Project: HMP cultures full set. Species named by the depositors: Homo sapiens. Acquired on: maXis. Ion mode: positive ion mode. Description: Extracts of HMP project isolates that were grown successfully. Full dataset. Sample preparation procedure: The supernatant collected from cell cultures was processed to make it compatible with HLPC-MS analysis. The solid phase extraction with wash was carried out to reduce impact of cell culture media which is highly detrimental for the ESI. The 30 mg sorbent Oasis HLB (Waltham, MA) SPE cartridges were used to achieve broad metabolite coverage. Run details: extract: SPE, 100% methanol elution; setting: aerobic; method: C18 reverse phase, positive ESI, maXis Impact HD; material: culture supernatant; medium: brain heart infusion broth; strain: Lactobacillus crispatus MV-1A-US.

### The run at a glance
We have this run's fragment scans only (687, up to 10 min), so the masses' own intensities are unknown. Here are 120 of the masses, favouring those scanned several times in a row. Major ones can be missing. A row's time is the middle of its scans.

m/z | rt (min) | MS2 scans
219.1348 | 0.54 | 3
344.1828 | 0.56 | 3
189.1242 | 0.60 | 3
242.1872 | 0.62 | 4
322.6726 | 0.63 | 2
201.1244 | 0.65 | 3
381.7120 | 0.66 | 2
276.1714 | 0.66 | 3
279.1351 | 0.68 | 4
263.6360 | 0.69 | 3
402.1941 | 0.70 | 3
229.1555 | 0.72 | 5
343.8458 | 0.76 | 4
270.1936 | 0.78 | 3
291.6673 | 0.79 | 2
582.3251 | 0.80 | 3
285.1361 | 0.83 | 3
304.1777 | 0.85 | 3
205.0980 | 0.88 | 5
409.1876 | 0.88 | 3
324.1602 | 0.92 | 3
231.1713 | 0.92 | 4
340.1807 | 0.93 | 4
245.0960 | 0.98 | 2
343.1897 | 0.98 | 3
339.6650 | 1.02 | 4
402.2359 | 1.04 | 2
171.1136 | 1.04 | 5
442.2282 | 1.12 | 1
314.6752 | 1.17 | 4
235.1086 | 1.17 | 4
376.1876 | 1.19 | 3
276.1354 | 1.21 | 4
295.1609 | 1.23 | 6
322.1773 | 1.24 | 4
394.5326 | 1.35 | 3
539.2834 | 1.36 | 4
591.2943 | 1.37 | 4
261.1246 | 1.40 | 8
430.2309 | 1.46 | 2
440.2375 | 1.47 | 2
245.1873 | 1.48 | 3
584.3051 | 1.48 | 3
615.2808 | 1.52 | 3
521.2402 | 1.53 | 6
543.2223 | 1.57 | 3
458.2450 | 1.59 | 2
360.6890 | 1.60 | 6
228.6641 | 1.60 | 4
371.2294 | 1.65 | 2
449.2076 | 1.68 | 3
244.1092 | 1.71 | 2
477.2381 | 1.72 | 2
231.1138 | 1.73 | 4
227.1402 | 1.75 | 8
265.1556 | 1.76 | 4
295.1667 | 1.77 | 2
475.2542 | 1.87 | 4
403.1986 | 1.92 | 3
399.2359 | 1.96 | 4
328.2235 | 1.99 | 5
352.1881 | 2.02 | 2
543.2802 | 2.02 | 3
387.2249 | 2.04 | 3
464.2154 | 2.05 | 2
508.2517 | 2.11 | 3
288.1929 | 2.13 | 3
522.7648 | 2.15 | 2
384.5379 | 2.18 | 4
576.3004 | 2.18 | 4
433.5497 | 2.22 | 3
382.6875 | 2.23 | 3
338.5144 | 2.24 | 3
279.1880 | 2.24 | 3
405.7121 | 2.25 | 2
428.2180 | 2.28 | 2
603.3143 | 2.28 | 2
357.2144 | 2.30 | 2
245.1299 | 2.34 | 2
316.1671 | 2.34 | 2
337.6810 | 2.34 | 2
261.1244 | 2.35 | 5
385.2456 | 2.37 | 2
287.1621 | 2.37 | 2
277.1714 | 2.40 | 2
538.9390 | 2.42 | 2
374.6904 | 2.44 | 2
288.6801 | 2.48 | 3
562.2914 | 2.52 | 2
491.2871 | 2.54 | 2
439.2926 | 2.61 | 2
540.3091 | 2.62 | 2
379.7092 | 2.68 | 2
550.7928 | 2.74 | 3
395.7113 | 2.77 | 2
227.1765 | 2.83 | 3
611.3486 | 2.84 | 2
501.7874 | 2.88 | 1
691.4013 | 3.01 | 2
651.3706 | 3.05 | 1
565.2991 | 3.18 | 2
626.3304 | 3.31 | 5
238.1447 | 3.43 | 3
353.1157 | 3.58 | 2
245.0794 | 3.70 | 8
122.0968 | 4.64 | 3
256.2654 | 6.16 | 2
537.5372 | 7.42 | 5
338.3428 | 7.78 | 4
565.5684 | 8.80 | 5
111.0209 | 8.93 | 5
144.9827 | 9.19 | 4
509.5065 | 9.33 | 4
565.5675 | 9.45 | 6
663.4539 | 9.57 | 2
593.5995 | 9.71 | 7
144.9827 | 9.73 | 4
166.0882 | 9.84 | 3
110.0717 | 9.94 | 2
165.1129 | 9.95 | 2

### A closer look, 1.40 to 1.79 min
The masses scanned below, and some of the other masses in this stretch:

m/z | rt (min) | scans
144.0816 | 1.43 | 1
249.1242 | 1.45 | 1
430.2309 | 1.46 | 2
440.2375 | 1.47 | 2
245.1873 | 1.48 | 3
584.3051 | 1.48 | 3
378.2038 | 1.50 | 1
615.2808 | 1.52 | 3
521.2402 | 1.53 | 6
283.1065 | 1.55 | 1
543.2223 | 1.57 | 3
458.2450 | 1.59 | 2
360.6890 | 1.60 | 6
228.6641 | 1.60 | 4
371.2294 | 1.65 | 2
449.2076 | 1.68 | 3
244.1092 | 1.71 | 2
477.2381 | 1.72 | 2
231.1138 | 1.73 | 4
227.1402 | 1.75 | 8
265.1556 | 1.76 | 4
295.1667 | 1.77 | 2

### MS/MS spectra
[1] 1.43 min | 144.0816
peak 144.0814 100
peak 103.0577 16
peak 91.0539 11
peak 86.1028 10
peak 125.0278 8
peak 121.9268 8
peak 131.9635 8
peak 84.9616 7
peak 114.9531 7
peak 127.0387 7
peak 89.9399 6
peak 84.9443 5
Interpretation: Ion formula probably C10H10N+. This scan alone may not settle the call.

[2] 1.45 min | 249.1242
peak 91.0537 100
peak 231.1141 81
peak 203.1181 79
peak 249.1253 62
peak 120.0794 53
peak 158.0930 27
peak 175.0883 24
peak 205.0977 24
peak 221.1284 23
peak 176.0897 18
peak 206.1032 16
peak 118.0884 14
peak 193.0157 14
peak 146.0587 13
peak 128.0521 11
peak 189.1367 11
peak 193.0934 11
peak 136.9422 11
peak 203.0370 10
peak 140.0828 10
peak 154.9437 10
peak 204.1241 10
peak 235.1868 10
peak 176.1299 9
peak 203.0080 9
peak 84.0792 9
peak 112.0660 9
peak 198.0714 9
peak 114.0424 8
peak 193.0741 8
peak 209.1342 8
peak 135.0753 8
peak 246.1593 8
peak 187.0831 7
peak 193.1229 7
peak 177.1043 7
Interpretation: C13H17N2O3+; most likely C13H16N2O3 as [M+H]+. No structure assigned. Estimated probability 0.80.
Peak formulas, by exact mass:
249.1253 precursor
231.1141 C13H15N2O2+ loss of H2O
221.1284 C12H17N2O2+ loss of CO
205.0977 C11H13N2O2+ loss of C2H4O
203.1181 C12H15N2O+ loss of CH2O2
193.1229 C12H17O2+ loss of CN2O
175.0883 C10H11N2O+ loss of C3H6O2
91.0537 C7H7+ loss of C6H10N2O3

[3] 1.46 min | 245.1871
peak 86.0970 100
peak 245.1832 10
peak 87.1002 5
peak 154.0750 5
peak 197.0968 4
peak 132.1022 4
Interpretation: C12H25N2O3+; most likely C12H24N2O3 as [M+H]+. No structure assigned. Estimated probability 0.92. Likely class: Carboxylic acids and derivatives. This scan alone may not settle the call.
Peak formulas, by exact mass:
86.0970 C5H12N+ loss of C7H13NO3
Candidates for C12H24N2O3 [M+H]+, with the chance of each:
Leucylleucine, CC(C)CC(N)C(=O)NC(CC(C)C)C(=O)O 20%
H-Leu-Ile-OH, CCC(C)C(NC(=O)C(N)CC(C)C)C(=O)O 9%
not listed 71%

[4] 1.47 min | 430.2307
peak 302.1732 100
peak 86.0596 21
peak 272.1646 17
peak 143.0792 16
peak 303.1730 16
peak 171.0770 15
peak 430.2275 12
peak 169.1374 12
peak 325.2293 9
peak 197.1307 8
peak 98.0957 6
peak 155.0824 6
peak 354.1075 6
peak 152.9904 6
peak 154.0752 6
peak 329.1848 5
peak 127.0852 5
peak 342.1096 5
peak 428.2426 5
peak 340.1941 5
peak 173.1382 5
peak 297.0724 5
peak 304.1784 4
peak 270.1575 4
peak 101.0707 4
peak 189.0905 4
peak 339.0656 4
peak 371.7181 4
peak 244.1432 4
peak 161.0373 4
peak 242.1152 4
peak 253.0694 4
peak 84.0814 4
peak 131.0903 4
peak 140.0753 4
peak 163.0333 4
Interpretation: C18H32N5O7+; most likely C18H31N5O7 as [M+H]+. No structure assigned. This scan alone may not settle the call. Estimated probability 0.89.
Peak formulas, by exact mass:
430.2275 precursor
303.1730 C17H23N2O3+
270.1575 C11H20N5O3+ loss of C7H12O4
189.0905 C12H13O2+
171.0770 C7H11N2O3+
155.0824 C7H11N2O2+
101.0707 C4H9N2O+
98.0957 C6H12N+
86.0596 C4H8NO+

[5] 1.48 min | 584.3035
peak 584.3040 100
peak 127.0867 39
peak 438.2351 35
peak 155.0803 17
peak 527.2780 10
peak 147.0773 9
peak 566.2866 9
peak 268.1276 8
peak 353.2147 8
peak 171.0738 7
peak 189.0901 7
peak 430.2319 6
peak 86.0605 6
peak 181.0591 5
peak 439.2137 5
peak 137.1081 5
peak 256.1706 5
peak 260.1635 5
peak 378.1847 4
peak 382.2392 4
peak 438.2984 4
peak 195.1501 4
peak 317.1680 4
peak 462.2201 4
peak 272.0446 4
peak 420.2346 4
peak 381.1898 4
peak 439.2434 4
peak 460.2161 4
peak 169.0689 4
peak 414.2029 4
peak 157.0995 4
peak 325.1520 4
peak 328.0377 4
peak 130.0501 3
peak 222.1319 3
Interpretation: C25H42N7O9+; most likely C25H41N7O9 as [M+H]+. No structure assigned. This scan alone may not settle the call. Estimated probability 0.75.
Peak formulas, by exact mass:
584.3040 precursor
462.2201 C18H32N5O9+ loss of C7H10N2
460.2161 C17H30N7O8+ loss of C8H12O
439.2137 C15H31N6O9+ loss of C10H11N
438.2351 C20H32N5O6+ loss of C5H10N2O3
414.2029 C22H28N3O5+
378.1847 C22H24N3O3+
256.1706 C17H22NO+
195.1501 C11H19N2O+
155.0803 C5H9N5O+•
147.0773 C5H11N2O3+
137.1081 C8H13N2+
130.0501 C5H8NO3+
127.0867 C6H11N2O+
86.0605 C4H8NO+

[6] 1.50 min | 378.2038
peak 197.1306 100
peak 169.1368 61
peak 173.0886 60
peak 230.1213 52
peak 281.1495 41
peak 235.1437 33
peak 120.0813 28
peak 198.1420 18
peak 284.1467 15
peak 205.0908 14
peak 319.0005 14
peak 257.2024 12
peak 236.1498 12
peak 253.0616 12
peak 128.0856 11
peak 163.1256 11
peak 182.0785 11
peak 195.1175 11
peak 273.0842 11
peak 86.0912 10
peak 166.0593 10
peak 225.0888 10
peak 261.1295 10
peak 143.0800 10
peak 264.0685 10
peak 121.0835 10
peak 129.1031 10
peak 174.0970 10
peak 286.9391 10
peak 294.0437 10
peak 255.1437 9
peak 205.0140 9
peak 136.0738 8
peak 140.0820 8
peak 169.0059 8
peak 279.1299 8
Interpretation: Ion formula probably C19H28N3O5+. This scan alone may not settle the call.

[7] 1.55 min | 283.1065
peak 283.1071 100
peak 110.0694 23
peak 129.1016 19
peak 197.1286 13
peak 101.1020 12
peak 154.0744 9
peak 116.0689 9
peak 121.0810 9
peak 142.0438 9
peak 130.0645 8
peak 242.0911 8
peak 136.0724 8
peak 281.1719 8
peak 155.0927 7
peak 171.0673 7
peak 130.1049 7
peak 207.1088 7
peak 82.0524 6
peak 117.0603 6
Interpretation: C14H16N2NaO3+; most likely C14H16N2O3 as [M+Na]+. No structure assigned. Another ion of the same compound would help confirm this. Estimated probability 0.76.
Peak formulas, by exact mass:
283.1071 precursor
242.0911 C13H15NaO3+•
171.0673 C11H9NO+•
136.0724 C6H11NNaO+ loss of C8H5NO2
130.0645 C9H8N+ loss of C5H8NNaO3
129.1016 C6H13N2O+ loss of C8H3NaO2

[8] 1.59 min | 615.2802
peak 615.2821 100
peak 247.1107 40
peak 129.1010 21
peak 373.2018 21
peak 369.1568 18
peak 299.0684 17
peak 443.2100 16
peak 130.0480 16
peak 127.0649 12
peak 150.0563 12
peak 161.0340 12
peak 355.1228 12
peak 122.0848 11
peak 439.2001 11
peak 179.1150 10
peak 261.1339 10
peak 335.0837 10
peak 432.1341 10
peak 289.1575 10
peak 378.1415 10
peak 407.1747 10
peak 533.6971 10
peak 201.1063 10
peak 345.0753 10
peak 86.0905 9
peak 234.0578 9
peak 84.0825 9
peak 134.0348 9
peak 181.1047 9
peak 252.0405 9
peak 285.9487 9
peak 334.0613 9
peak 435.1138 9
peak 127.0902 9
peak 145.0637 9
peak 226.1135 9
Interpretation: C26H43N6O9S+; most likely C26H42N6O9S as [M+H]+. No structure assigned. This scan alone may not settle the call. Estimated probability 0.73.
Peak formulas, by exact mass:
615.2821 precursor
432.1341 C18H26NO9S+ loss of C8H17N5
378.1415 C16H20N5O6+
345.0753 C13H17N2O7S+
201.1063 C9H17N2OS+
179.1150 C5H15N4O3+
161.0340 C8H5N2O2+
150.0563 C8H8NO2+
145.0637 C8H7N3+•
134.0348 C6H4N3O+
122.0848 C7H10N2+•

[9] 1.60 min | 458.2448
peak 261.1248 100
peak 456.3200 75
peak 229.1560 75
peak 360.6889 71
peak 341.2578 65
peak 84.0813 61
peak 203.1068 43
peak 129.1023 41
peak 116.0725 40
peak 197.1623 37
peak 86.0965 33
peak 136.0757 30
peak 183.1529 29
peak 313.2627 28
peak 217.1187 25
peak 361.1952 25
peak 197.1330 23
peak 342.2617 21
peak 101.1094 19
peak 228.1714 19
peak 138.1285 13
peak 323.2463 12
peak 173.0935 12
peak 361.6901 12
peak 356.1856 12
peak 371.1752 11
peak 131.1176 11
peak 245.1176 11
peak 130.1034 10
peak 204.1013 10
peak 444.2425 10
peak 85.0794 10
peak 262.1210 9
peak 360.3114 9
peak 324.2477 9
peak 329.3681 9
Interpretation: By mass alone: 138.1285 C9H16N+, 86.0965 C5H12N+, 84.0813 C5H10N+.

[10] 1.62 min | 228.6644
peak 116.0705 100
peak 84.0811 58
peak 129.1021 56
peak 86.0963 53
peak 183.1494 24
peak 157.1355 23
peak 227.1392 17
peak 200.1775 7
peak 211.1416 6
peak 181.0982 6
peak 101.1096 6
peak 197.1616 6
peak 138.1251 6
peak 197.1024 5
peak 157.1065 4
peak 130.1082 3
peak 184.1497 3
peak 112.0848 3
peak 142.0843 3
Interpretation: Unknown.

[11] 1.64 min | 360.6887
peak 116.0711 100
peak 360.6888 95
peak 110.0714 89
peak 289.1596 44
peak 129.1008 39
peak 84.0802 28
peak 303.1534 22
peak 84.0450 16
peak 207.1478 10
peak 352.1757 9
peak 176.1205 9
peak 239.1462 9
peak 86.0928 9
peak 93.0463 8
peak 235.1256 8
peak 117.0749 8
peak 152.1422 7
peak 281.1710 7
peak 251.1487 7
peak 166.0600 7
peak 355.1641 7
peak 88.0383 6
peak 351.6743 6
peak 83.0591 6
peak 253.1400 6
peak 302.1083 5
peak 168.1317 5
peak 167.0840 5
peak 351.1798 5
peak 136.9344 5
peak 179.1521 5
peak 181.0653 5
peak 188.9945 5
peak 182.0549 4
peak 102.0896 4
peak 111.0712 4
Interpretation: By mass alone: 116.0711 C5H10NO2+, 88.0383 C3H6NO2+, 84.0802 C5H10N+, 84.0450 C4H6NO+.

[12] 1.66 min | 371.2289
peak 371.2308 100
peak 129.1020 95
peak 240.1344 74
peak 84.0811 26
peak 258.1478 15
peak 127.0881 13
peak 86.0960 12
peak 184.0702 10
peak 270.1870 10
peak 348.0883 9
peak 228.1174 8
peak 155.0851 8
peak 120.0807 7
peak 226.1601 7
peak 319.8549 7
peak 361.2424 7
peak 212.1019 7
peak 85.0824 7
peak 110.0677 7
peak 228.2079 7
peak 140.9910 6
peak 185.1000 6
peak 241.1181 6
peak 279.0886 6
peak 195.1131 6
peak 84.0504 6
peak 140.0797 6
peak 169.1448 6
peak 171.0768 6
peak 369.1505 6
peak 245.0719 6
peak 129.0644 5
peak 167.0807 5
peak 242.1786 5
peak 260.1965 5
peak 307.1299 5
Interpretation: Ion formula probably C17H31N4O5+. Estimated probability 0.57.
Peak formulas, by exact mass:
371.2308 precursor
260.1965 C12H26N3O3+ loss of C5H5NO2
241.1181 C11H17N2O4+ loss of C6H14N2O
240.1344 C11H18N3O3+ loss of C6H13NO2
228.2079 C12H26N3O+ loss of C5H5NO4
226.1601 C16H20N+
212.1019 C9H14N3O3+ loss of C8H17NO2
195.1131 C10H15N2O2+ loss of C7H16N2O3
171.0768 C7H11N2O3+
169.1448 C8H17N4+
167.0807 C8H11N2O2+
155.0851 C12H11+
129.1020 C6H13N2O+
127.0881 C6H11N2O+
86.0960 C5H12N+
84.0811 C5H10N+

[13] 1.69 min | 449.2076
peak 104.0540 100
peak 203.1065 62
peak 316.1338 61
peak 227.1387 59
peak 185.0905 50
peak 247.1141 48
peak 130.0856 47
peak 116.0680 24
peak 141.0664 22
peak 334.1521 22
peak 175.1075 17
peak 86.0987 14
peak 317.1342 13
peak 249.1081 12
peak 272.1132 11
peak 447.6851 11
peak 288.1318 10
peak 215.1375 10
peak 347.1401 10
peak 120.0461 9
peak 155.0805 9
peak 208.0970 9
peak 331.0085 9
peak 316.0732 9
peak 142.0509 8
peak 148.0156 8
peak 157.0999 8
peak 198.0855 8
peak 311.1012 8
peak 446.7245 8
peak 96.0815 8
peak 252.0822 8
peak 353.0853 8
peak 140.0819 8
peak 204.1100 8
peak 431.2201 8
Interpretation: [M+H]+ of C18H32N4O7S; probably CSCCC(NC(=O)C(NC(=O)C(N)C(C)O)C(C)O)C(=O)N1CCCC1C(=O)O or a near isomer. Estimated probability 0.73.
Peak formulas, by exact mass:
347.1401 C13H23N4O5S+ loss of C5H10O2
334.1521 C17H22N2O5+•
316.1338 C13H22N3O4S+ loss of C5H11NO3
311.1012 C9H19N4O6S+ loss of C9H14O
272.1132 C12H18NO6+ loss of C6H15N3OS
252.0822 C7H14N3O7+ loss of C11H19NS
249.1081 C9H17N2O6+
247.1141 C15H19OS+
227.1387 C11H19N2O3+
208.0970 C11H14NO3+
203.1065 C13H15O2+
175.1075 C7H15N2O3+
142.0509 C6H8NO3+
141.0664 C6H9N2O2+
140.0819 C6H10N3O+
130.0856 C6H12NO2+
104.0540 C4H10NS+
96.0815 C6H10N+

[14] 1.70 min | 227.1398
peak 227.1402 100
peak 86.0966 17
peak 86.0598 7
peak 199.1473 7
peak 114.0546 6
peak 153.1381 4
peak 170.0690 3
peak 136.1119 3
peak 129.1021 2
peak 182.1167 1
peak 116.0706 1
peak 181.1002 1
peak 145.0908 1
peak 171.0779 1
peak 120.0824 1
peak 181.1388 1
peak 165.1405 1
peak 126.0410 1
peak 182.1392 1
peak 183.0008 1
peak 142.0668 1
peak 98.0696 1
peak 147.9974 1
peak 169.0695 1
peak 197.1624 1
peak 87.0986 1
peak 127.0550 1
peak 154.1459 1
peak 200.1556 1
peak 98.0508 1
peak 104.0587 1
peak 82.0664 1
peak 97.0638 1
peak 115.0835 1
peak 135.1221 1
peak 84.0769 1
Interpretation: C11H19N2O3+; most likely C11H18N2O3 as [M+H]+. No structure assigned. Estimated probability 0.96.
Peak formulas, by exact mass:
227.1402 precursor
182.1167 C10H16NO2+ loss of CH3NO
171.0779 C7H11N2O3+ loss of C4H8
170.0690 C7H10N2O3+•
153.1381 C9H17N2+ loss of C2H2O3
136.1119 C9H14N+ loss of C2H5NO3
129.1021 C6H13N2O+ loss of C5H6O2
116.0706 C5H10NO2+ loss of C6H9NO
114.0546 C5H8NO2+ loss of C6H11NO
86.0966 C5H12N+ loss of C6H7NO3
86.0598 C4H8NO+ loss of C7H11NO2
Candidates for C11H18N2O3 [M+H]+, with the chance of each:
CCC(C)C1NC(=O)C2CC(O)CN2C1=O 8%
cyclo(L-Leu-L-4-Hyp), CC(C)CC1NC(=O)C2CC(O)CN2C1=O 6%
not listed 86%

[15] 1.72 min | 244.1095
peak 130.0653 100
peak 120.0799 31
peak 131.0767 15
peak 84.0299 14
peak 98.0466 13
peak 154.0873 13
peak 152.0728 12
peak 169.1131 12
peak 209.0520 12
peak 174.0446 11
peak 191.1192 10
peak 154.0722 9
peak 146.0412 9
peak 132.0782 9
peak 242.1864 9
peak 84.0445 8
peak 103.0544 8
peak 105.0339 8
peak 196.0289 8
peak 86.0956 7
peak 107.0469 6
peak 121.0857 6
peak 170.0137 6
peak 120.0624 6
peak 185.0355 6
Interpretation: C13H14N3O2+; most likely C13H13N3O2 as [M+H]+. No structure assigned. This scan alone may not settle the call. Estimated probability 0.77.
Peak formulas, by exact mass:
130.0653 C9H8N+ loss of C4H6N2O2
105.0339 C7H5O+ loss of C6H9N3O
103.0544 C8H7+ loss of C5H7N3O2
84.0445 C4H6NO+ loss of C9H8N2O

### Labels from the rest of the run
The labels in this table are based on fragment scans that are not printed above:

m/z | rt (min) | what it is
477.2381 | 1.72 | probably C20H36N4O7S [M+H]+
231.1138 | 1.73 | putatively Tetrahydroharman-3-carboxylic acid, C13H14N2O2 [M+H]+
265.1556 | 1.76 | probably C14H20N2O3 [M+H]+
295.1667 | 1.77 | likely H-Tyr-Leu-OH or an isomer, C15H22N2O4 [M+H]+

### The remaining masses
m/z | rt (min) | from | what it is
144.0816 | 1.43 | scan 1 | tentatively C10H10N+
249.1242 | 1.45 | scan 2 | probably C13H16N2O3 [M+H]+
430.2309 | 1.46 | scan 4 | probably C18H31N5O7 [M+H]+
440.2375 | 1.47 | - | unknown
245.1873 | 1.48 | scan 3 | probably C12H24N2O3 [M+H]+
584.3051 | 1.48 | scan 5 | probably C25H41N7O9 [M+H]+
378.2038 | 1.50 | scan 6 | tentatively C19H28N3O5+
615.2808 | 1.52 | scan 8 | probably C26H42N6O9S [M+H]+
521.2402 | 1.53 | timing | probably [2M+H]+ of the molecule that gives 283.1065 (C14H16N2O3)
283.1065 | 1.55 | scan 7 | probably C14H16N2O3 [M+Na]+
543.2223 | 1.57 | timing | probably [2M+Na]+ of the molecule that gives 283.1065 (C14H16N2O3)
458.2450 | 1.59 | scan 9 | unknown
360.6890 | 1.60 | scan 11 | unknown
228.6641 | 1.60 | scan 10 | unknown
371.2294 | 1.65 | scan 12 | tentatively C17H31N4O5+
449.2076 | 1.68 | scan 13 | likely CSCCC(NC(=O)C(NC(=O)C(N)C(C)O)C(C)O)C(=O)N1CCCC1C(=O)O or an isomer, C18H32N4O7S [M+H]+
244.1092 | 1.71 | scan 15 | probably C13H13N3O2 [M+H]+
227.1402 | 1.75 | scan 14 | probably C11H18N2O3 [M+H]+

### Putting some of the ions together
- At 1.55 min, 3 masses probably come from one molecule, C14H16N2O3: 283.1065 [M+Na]+, 521.2402 [2M+H]+ and 543.2223 [2M+Na]+.